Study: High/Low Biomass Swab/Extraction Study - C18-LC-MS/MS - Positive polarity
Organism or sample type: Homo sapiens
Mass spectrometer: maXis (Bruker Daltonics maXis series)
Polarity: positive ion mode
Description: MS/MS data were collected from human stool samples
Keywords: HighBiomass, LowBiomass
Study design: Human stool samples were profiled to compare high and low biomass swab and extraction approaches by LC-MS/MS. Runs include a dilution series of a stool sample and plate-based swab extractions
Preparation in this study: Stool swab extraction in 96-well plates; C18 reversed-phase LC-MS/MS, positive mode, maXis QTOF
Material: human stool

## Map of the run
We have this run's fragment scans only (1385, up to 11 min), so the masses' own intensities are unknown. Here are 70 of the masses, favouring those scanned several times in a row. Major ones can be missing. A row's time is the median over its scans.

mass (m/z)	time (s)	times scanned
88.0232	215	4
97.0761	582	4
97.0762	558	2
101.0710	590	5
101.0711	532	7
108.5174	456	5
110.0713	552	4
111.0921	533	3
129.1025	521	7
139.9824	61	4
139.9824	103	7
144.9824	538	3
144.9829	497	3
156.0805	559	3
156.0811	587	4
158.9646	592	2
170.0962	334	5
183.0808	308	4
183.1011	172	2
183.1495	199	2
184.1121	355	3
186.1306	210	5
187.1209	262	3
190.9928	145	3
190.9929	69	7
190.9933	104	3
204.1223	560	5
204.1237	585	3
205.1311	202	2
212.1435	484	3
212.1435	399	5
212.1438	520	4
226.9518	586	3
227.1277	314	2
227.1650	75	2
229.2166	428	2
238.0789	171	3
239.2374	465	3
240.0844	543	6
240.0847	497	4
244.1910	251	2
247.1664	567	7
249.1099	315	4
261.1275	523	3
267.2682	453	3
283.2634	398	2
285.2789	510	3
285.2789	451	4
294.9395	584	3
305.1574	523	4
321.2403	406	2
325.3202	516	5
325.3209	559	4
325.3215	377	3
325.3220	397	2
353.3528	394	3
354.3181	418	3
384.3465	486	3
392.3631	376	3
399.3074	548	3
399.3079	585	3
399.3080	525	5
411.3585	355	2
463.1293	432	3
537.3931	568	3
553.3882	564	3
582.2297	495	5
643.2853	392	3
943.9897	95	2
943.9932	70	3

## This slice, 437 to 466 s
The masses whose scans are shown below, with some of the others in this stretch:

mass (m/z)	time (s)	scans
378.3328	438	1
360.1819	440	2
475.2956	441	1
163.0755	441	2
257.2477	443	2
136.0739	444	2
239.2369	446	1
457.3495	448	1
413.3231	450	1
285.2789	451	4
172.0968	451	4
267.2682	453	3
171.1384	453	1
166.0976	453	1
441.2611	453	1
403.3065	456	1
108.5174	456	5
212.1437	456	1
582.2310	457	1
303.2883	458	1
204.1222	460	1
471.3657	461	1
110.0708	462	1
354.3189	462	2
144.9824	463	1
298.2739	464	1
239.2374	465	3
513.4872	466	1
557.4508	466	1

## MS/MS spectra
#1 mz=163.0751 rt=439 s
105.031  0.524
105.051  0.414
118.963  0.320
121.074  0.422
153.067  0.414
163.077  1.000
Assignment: Best ion formula, uncertain: C10H11O2+. A better scan would help confirm this.

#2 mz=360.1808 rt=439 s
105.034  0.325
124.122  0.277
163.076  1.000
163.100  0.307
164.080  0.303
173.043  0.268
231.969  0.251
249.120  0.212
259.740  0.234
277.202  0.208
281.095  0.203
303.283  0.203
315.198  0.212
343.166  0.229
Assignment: Best ion formula, uncertain: C20H26NO5+. A better scan would help confirm this. Some main peaks are unassigned, so the spectrum may be mixed.

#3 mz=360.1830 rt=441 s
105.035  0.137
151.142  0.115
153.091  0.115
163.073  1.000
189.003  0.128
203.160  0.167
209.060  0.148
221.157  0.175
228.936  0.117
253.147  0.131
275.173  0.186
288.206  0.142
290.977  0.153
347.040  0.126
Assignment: Best ion formula, uncertain: C20H26NO5+. A better scan would help confirm this. Some main peaks are unassigned, so the spectrum may be mixed.

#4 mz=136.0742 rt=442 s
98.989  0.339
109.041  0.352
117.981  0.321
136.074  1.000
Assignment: Best ion formula, uncertain: C6H11NNaO+. A better scan would help confirm this.

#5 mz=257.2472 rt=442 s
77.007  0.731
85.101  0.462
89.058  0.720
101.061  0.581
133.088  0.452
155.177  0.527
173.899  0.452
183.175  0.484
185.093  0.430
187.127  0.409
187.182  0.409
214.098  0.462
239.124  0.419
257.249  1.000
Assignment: Best ion formula, uncertain: C16H33O2+. A better scan would help confirm this. Some main peaks are unassigned, so the spectrum may be mixed.

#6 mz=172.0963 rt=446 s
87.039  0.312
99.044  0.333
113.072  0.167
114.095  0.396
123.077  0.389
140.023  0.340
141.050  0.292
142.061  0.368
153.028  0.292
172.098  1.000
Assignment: Best ion formula, uncertain: C8H14NO3+. A better scan would help confirm this. Some main peaks are unassigned, so the spectrum may be mixed.

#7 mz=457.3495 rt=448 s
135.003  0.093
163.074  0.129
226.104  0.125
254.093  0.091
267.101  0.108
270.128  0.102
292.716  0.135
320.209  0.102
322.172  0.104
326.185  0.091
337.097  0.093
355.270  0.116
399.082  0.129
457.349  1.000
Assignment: Best ion formula, uncertain: C24H50NaO6+. This ion alone may not settle the call.

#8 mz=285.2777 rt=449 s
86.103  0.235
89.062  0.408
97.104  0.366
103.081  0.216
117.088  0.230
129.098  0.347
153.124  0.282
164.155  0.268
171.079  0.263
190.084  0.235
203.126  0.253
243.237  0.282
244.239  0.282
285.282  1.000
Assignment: Best ion formula, uncertain: C18H37O2+. A better scan would help confirm this. Some main peaks are unassigned, so the spectrum may be mixed.

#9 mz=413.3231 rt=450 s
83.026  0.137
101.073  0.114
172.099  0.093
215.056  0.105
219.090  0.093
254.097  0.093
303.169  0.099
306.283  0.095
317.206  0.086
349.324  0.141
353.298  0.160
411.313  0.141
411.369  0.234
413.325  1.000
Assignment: Best ion formula, uncertain: C22H46NaO5+. This ion alone may not settle the call.

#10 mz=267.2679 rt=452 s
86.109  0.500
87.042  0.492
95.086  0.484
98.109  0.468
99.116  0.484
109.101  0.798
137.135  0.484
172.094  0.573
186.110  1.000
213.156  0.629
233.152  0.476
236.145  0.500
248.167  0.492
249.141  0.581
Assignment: By mass alone: 99.116 C7H15+, 95.086 C7H11+. No formula scored well. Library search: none.

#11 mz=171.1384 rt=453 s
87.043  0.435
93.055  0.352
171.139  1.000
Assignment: C10H19O2+; most likely C10H18O2 as [M+H]+. No structure assigned. A better scan would help confirm this.
Candidates for C10H18O2 [M+H]+, with the chance of each:
Hexyl crotonate, CC=CC(=O)OCCCCCC, p=0.08
hexyl 2-methylprop-2-enoate, C=C(C)C(=O)OCCCCCC, p=0.04
not listed, p=0.88
Peaks:
171.139 = precursor
87.043 = C4H7O2+ (loss of C6H12)

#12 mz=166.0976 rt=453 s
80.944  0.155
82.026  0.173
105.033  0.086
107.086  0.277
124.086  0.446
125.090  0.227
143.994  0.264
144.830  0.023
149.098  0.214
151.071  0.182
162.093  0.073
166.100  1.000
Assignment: Precursor loses C2H2O to 124.086. By mass alone: 107.086 C8H11+. No formula scored well. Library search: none.

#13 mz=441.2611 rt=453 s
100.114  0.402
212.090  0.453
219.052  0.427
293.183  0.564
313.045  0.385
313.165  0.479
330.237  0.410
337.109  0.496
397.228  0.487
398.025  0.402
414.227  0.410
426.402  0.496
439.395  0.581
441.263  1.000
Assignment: Best ion formula, uncertain: C22H42KO6+. This ion alone may not settle the call. Some main peaks are unassigned, so the spectrum may be mixed.

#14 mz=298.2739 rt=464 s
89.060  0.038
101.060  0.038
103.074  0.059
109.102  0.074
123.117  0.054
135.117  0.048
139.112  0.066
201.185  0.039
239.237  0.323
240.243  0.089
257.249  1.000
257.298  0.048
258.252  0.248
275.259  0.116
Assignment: The ion is C18H36NO2+.
Peaks:
257.249 = C16H33O2+ (loss of C2H3N)
239.237 = C16H31O+ (loss of C2H5NO)
139.112 = C9H15O+
135.117 = C10H15+
123.117 = C9H15+
109.102 = C8H13+
103.074 = C5H11O2+

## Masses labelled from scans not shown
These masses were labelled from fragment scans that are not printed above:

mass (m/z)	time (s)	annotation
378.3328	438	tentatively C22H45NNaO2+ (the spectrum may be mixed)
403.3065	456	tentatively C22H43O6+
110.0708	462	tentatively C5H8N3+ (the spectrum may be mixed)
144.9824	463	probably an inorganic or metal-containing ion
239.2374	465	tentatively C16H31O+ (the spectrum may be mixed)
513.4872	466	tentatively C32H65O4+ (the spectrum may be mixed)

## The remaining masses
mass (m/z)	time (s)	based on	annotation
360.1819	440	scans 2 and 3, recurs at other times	tentatively C20H26NO5+ (the spectrum may be mixed) (perhaps background, or a peak's tail)
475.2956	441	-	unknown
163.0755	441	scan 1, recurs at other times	tentatively C10H11O2+ (perhaps background, or a peak's tail)
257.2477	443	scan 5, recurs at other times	tentatively C16H33O2+ (the spectrum may be mixed) (perhaps background, or a peak's tail)
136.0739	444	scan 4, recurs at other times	tentatively C6H11NNaO+ (perhaps background, or a peak's tail)
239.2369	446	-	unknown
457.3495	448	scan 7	tentatively C24H50NaO6+
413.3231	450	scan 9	tentatively C22H46NaO5+
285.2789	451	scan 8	tentatively C18H37O2+ (the spectrum may be mixed)
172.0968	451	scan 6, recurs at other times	tentatively C8H14NO3+ (the spectrum may be mixed) (perhaps background, or a peak's tail)
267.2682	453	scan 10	unknown
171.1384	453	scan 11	probably C10H18O2 [M+H]+
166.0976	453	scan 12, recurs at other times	unknown (perhaps background, or a peak's tail)
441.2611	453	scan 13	tentatively C22H42KO6+ (the spectrum may be mixed)
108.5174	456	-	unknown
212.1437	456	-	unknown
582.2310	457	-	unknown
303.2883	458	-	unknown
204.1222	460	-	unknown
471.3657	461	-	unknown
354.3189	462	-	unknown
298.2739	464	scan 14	C18H36NO2+
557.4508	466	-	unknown